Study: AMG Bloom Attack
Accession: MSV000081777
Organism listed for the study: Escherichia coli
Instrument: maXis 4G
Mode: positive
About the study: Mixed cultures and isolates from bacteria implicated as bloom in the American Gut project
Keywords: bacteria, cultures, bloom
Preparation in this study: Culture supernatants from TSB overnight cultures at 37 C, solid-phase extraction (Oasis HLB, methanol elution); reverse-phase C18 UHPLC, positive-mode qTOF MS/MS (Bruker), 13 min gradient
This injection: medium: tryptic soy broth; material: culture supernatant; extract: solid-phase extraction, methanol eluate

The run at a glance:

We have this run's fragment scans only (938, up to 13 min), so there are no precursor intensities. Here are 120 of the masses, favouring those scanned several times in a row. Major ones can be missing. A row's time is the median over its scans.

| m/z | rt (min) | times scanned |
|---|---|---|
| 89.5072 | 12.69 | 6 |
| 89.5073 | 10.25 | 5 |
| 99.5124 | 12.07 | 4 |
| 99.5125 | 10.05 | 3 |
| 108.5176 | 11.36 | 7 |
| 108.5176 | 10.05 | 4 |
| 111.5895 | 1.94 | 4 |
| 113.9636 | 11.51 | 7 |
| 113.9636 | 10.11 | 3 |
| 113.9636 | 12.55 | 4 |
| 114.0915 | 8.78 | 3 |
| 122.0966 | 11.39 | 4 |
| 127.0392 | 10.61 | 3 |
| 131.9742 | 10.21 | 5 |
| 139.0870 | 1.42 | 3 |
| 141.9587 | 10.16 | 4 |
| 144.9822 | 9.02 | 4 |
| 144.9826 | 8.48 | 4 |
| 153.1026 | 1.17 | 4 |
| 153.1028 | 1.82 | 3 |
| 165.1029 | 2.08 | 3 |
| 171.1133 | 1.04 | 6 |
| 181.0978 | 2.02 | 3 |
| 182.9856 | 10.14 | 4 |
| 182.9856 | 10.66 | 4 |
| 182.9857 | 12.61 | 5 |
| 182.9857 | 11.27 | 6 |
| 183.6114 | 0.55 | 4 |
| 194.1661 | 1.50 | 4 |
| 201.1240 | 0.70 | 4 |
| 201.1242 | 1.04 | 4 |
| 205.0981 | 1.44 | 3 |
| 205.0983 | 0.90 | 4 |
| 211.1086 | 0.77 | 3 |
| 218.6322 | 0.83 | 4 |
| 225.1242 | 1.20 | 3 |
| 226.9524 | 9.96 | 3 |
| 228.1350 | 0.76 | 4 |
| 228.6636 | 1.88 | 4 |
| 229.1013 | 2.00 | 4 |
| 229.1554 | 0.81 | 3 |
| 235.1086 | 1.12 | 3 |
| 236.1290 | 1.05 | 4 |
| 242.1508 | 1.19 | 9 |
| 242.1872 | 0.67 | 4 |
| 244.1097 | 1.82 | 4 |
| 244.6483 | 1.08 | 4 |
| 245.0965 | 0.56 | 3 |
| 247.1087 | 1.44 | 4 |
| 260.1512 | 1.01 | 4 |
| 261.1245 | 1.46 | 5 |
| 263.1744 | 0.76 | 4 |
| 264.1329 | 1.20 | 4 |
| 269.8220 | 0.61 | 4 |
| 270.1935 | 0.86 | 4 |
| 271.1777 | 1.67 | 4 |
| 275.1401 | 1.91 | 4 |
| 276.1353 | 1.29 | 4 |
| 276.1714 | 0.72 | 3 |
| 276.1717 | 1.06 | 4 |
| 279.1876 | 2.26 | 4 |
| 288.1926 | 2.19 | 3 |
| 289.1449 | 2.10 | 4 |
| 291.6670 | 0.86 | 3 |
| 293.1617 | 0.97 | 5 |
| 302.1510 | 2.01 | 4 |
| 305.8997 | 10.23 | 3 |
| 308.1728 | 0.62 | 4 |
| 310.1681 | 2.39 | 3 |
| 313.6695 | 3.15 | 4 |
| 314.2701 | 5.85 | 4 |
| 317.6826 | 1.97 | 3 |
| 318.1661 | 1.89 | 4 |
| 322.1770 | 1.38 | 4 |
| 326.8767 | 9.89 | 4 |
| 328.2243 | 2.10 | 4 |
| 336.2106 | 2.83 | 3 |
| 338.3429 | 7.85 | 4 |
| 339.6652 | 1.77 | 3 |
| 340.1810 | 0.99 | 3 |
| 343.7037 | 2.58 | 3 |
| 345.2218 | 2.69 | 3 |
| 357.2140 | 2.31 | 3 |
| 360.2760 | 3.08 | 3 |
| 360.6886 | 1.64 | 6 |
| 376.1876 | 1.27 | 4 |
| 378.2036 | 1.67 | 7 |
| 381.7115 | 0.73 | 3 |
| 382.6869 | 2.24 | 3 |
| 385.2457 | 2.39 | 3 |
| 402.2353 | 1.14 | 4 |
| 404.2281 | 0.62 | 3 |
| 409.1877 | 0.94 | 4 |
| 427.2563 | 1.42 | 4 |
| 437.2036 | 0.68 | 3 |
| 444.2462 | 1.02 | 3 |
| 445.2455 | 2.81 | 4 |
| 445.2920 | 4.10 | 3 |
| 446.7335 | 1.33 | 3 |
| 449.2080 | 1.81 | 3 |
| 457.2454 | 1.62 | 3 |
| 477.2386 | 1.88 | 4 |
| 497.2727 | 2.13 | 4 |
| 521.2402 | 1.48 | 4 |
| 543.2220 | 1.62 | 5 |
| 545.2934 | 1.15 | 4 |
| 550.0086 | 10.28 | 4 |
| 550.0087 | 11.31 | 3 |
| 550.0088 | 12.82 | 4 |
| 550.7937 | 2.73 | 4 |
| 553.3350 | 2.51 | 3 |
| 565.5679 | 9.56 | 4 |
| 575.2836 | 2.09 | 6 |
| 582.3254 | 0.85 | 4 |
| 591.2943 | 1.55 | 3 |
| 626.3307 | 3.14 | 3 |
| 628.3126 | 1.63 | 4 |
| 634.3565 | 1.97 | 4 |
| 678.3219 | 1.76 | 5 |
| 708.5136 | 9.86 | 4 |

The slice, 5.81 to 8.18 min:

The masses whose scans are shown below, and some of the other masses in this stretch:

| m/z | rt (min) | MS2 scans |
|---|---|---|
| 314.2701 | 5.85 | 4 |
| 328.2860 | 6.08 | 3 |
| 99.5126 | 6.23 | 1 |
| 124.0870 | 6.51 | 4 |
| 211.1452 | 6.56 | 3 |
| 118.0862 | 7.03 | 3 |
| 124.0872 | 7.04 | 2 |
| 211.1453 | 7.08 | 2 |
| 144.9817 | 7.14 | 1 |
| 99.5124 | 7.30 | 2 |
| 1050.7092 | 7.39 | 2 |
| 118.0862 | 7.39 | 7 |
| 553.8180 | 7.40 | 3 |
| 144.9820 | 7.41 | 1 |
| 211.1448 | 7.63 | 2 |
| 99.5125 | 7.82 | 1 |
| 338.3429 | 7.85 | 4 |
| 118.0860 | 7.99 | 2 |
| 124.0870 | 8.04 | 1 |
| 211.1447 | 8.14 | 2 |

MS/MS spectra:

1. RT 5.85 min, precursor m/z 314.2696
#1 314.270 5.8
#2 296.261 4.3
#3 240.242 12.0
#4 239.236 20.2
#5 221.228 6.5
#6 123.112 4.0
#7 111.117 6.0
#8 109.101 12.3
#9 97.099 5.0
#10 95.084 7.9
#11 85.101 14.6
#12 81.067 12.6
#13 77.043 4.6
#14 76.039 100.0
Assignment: [M+H]+ of C18H35NO3. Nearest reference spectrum N-palmitoylglycine, N(CC(=O)O)C(=O)CCCCCCCCCCCCCCC; the fit is partial, so an isomer is as likely. Chain isomers are possible. Class: Carboxylic acids and derivatives.
Annotated peaks:
- 314.270 = C18H36NO3+ precursor
- 239.236 = C16H31O+ loss of C2H5NO2
- 221.228 = C16H29+ loss of C2H7NO3
- 111.117 = C8H15+
- 109.101 = C8H13+
- 97.099 = C7H13+
- 95.084 = C7H11+
- 85.101 = C6H13+
- 76.039 = C2H6NO2+

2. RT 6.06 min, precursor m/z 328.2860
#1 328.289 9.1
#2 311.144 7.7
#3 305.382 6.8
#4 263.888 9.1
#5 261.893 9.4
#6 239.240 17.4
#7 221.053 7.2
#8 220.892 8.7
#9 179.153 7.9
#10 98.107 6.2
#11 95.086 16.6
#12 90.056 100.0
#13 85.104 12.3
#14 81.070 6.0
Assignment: C19H38NO3+; most likely C19H37NO3 as [M+H]+. No structure assigned. Class: Carboxylic acids and derivatives.
Ranked candidates for C19H37NO3 [M+H]+:
- Ala-C16:0, CCCCCCCCCCCCCCCC(=O)NC(C)C(=O)O: 21%
- something else: 79%
Annotated peaks:
- 95.086 = C7H11+
- 90.056 = C3H8NO2+
- 81.070 = C6H9+

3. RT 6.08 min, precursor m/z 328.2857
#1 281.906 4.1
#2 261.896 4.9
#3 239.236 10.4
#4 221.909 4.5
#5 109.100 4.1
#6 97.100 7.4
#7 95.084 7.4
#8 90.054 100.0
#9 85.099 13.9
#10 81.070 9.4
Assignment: [M+H]+ of C19H37NO3; probably Ala-C16:0, CCCCCCCCCCCCCCCC(=O)NC(C)C(=O)O or a near isomer. Class: Carboxylic acids and derivatives.
Ranked candidates for C19H37NO3 [M+H]+:
- Ala-C16:0, CCCCCCCCCCCCCCCC(=O)NC(C)C(=O)O: 43%
- something else: 57%
Annotated peaks:
- 239.236 = C16H31O+ loss of C3H7NO2
- 109.100 = C8H13+
- 97.100 = C7H13+
- 95.084 = C7H11+
- 90.054 = C3H8NO2+
- 81.070 = C6H9+

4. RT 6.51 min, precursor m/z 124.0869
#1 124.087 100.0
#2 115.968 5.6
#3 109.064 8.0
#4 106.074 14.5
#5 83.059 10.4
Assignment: Ion formula C6H10N3+; adduct and structure open.

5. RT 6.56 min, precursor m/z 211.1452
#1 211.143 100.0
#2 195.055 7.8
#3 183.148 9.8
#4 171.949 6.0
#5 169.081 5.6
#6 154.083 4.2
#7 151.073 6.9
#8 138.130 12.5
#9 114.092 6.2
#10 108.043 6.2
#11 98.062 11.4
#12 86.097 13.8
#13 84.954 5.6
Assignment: Tentatively Cyclo(proline-leucine), CC(C)CC1NC(=O)C2CCCN2C1=O or a related isomer (C11H18N2O2, [M+H]+).

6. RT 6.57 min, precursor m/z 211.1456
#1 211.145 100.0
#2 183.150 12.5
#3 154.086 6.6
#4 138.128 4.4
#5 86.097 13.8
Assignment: C11H19N2O2+; most likely C11H18N2O2 as [M+H]+. No structure assigned. Class: Carboxylic acids and derivatives.
Ranked candidates for C11H18N2O2 [M+H]+:
- Cyclo(proline-leucine), CC(C)CC1NC(=O)C2CCCN2C1=O: 43%
- something else: 57%
Annotated peaks:
- 211.145 = C11H19N2O2+ precursor
- 183.150 = C10H19N2O+ loss of CO
- 154.086 = C8H12NO2+ loss of C3H7N
- 138.128 = C9H16N+ loss of C2H3NO2
- 86.097 = C5H12N+ loss of C6H7NO2

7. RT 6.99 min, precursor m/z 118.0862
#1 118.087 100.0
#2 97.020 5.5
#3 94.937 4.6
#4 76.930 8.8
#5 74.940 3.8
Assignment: Tentative composition C5H12NO2+.

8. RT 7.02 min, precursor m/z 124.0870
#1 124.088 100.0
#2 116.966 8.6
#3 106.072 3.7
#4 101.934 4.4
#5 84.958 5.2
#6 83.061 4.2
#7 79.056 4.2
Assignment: Ion formula C6H10N3+; adduct and structure open. A better scan would help confirm this.

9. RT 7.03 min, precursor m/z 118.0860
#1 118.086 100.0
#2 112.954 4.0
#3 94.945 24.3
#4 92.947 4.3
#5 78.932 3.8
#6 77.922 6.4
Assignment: Tentative composition C5H12NO2+.

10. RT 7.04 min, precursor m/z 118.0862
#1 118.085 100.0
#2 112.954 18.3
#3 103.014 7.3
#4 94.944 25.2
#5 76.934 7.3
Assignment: Ion formula C5H12NO2+; adduct and structure open.

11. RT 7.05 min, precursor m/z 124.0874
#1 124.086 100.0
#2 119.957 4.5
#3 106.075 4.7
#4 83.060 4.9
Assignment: Tentative composition C6H10N3+.

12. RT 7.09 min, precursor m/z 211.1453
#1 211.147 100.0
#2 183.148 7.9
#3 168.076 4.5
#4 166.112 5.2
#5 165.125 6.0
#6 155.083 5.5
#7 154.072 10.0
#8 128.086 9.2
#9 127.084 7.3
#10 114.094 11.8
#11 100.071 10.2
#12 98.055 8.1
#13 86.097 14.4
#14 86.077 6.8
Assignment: Losses from the precursor: C4H8 to 155.083. Small ions: 86.097 C5H12N+. Possible markers: 86.097 (leucine or isoleucine immonium).

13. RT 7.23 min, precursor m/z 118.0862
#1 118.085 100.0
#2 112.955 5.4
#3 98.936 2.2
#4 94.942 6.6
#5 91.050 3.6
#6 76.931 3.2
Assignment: Tentative composition C5H12NO2+.

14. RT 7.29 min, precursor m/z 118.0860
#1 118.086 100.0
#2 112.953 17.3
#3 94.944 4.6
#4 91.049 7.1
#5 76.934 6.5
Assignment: Tentative composition C5H12NO2+.

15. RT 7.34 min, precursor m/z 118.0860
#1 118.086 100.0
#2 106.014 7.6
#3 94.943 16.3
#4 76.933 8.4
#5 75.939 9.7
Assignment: Tentative composition C5H12NO2+.

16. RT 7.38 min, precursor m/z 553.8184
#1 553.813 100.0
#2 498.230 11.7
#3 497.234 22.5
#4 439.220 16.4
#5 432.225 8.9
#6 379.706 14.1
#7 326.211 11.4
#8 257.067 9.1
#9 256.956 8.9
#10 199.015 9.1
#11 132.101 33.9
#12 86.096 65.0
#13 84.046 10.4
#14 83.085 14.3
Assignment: Small ions: 86.096 C5H12N+, 83.085 C6H11+. Possible markers: 86.096 (leucine or isoleucine immonium).

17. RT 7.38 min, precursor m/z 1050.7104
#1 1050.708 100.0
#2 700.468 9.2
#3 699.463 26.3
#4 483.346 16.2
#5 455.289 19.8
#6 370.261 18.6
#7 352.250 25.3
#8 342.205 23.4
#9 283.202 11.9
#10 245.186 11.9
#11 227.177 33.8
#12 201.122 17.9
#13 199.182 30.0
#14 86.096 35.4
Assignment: C54H96N7O13+; most likely C54H95N7O13 as [M+H]+. No structure assigned. Class: Peptidomimetics.
Ranked candidates for C54H95N7O13 [M+H]+:
- CC(C)CCCCCCCCCC1CC(=O)NC(CCC(=O)O)C(=O)NC(CC(C)C)C(=O)NC(CC(C)C)C(=O)NC(CC(C)C)C(=O)NC(CC(=O)O)C(=O)NC(CC(C)C)C(=O)NC(CC(C)C)C(=O)O1 (in silico): 19%
- [Ile4,7]Surfactin, CCCCCCCCCCCCC1CC(=O)NC(CCC(=O)O)C(=O)NC(CC(C)C)C(=O)NC(CC(C)C)C(=O)NC(C(C)CC)C(=O)NC(CC(=O)O)C(=O)NC(CC(C)C)C(=O)NC(C(C)CC)C(=O)O1: 3%
- something else: 78%
Annotated peaks:
- 1050.708 = C54H96N7O13+ precursor
- 245.186 = C12H25N2O3+
- 201.122 = C9H17N2O3+
- 199.182 = C11H23N2O+
- 86.096 = C5H12N+

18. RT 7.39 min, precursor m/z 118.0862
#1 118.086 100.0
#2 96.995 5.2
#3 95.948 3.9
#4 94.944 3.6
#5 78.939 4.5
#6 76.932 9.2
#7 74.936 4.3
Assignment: Tentative composition C5H12NO2+.

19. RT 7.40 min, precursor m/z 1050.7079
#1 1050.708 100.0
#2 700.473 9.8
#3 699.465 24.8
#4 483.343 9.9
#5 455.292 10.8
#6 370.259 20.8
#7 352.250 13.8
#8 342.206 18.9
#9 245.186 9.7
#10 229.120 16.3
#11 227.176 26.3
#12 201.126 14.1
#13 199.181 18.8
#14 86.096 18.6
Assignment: C54H96N7O13+; most likely C54H95N7O13 as [M+H]+. No structure assigned.
Annotated peaks:
- 1050.708 = C54H96N7O13+ precursor
- 245.186 = C12H25N2O3+
- 227.176 = C12H23N2O2+
- 201.126 = C14H17O+
- 199.181 = C11H23N2O+
- 86.096 = C5H12N+

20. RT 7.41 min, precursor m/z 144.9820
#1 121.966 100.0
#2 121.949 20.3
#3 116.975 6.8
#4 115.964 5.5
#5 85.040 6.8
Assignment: Reads as inorganic or metal-containing ion.

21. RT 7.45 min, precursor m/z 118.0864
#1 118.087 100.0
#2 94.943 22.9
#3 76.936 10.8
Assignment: Tentative composition C5H12NO2+.

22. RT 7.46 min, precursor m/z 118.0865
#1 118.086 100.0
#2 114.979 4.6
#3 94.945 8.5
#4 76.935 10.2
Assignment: Tentative composition C5H12NO2+. A better scan would help confirm this.

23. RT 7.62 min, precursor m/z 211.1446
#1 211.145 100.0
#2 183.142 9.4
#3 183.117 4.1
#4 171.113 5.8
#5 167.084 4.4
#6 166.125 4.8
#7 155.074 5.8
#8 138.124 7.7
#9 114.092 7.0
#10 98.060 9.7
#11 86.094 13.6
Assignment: Ion formula C11H19N2O2+; adduct and structure open.

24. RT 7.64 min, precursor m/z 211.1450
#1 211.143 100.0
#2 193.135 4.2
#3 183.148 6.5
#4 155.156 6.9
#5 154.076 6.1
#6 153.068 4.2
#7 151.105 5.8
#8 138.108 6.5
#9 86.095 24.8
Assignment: C11H19N2O2+; most likely C11H18N2O2 as [M+H]+. No structure assigned.
Ranked candidates for C11H18N2O2 [M+H]+:
- Cyclo(proline-leucine), CC(C)CC1NC(=O)C2CCCN2C1=O: 37%
- something else: 63%
Annotated peaks:
- 211.143 = C11H19N2O2+ precursor
- 193.135 = C11H17N2O+ loss of H2O
- 183.148 = C10H19N2O+ loss of CO
- 86.095 = C5H12N+ loss of C6H7NO2

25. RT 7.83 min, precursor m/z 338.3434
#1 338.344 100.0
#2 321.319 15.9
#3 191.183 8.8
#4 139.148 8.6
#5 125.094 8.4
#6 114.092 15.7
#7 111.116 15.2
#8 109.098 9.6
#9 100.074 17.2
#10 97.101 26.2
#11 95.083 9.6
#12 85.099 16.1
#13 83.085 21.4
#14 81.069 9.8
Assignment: Ion formula C22H44NO+; adduct and structure open.

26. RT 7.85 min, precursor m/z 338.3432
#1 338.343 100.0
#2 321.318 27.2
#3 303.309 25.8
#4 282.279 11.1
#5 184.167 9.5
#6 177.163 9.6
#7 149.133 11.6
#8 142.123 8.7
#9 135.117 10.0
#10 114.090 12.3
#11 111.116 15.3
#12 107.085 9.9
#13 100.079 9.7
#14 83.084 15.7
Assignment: Ion formula C22H44NO+; adduct and structure open.

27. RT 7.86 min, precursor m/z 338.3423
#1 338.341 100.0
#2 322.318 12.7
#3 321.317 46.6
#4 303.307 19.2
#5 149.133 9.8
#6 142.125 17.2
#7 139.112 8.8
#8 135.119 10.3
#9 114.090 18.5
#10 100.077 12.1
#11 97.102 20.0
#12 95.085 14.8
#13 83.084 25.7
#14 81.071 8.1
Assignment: C22H44NO+; most likely C22H43NO as [M+H]+. No structure assigned. Class: Fatty Acyls.
Annotated peaks:
- 338.341 = C22H44NO+ precursor
- 321.317 = C22H41O+ loss of NH3
- 149.133 = C11H17+
- 139.112 = C9H15O+ loss of C13H29N
- 114.090 = C6H12NO+
- 97.102 = C7H13+
- 95.085 = C7H11+
- 83.084 = C6H11+
- 81.071 = C6H9+

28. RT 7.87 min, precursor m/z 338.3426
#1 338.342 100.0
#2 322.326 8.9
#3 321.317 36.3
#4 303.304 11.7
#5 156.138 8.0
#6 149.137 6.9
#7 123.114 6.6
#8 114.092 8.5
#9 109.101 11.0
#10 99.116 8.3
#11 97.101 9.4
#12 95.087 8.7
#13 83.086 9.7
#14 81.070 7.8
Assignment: Probably FA 22:1 amide, C22H43NO, as [M+H]+.
Annotated peaks:
- 338.342 = C22H44NO+ precursor
- 321.317 = C22H41O+ loss of NH3
- 303.304 = C22H39+ loss of H2O + NH3
- 156.138 = C9H18NO+ loss of C13H26
- 114.092 = C6H12NO+
- 109.101 = C8H13+
- 99.116 = C7H15+
- 97.101 = C7H13+
- 83.086 = C6H11+
- 81.070 = C6H9+

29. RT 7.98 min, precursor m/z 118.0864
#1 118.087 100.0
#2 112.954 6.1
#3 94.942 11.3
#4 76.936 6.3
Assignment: Ion formula C5H12NO2+; adduct and structure open. A better scan would help confirm this.

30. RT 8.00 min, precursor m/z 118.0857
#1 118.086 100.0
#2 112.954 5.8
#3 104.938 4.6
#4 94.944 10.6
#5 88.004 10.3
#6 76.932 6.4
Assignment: Tentative composition C5H12NO2+.

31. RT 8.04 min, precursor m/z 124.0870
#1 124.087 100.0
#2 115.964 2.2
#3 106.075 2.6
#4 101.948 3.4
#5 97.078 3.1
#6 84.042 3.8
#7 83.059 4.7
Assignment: Ion formula C6H10N3+; adduct and structure open.

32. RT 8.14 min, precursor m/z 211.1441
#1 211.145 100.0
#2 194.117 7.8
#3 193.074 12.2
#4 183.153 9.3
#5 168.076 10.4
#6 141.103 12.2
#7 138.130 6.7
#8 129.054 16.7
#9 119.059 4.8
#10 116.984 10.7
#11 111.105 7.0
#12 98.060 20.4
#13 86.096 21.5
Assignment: C11H19N2O2+; most likely C11H18N2O2 as [M+H]+. No structure assigned.

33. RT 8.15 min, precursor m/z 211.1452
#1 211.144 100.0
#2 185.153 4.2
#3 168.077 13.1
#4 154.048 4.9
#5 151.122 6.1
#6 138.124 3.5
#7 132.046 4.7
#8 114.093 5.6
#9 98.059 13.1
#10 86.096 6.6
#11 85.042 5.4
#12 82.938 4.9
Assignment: Tentative composition C11H19N2O2+.

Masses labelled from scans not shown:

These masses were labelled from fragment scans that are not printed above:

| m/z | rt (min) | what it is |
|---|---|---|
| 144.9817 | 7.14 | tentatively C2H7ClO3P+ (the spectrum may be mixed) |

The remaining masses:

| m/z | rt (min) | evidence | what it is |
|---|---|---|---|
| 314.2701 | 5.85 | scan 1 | tentatively N-palmitoylglycine or an isomer, C18H35NO3 [M+H]+ |
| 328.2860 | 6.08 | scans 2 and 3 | likely Ala-C16:0 or an isomer, C19H37NO3 [M+H]+ |
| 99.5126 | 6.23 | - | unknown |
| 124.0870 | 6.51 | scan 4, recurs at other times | probably C6H10N3+ (perhaps background, or a peak's tail) |
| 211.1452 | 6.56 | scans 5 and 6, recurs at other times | tentatively Cyclo(proline-leucine) or an isomer, C11H18N2O2 [M+H]+ (perhaps background, or a peak's tail) |
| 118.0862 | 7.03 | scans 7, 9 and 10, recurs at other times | tentatively C5H12NO2+ (perhaps background, or a peak's tail) |
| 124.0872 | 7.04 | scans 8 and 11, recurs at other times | probably C6H10N3+ (perhaps background, or a peak's tail) |
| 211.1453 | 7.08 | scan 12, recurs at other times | unknown (perhaps background, or a peak's tail) |
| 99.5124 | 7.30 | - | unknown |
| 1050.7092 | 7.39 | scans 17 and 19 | probably C54H95N7O13 [M+H]+ |
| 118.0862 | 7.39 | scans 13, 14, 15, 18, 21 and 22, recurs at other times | tentatively C5H12NO2+ (perhaps background, or a peak's tail) |
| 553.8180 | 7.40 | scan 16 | unknown |
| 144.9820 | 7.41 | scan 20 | probably an inorganic or metal-containing ion |
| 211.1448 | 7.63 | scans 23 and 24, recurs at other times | probably C11H18N2O2 [M+H]+ (perhaps background, or a peak's tail) |
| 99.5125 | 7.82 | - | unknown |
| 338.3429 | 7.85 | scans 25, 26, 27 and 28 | likely FA 22:1 amide, C22H43NO [M+H]+, usually a lab contaminant |
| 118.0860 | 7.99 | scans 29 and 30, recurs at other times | probably C5H12NO2+ (perhaps background, or a peak's tail) |
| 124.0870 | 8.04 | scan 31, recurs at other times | probably C6H10N3+ (perhaps background, or a peak's tail) |
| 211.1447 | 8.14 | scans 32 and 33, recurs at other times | probably C11H18N2O2 [M+H]+ (perhaps background, or a peak's tail) |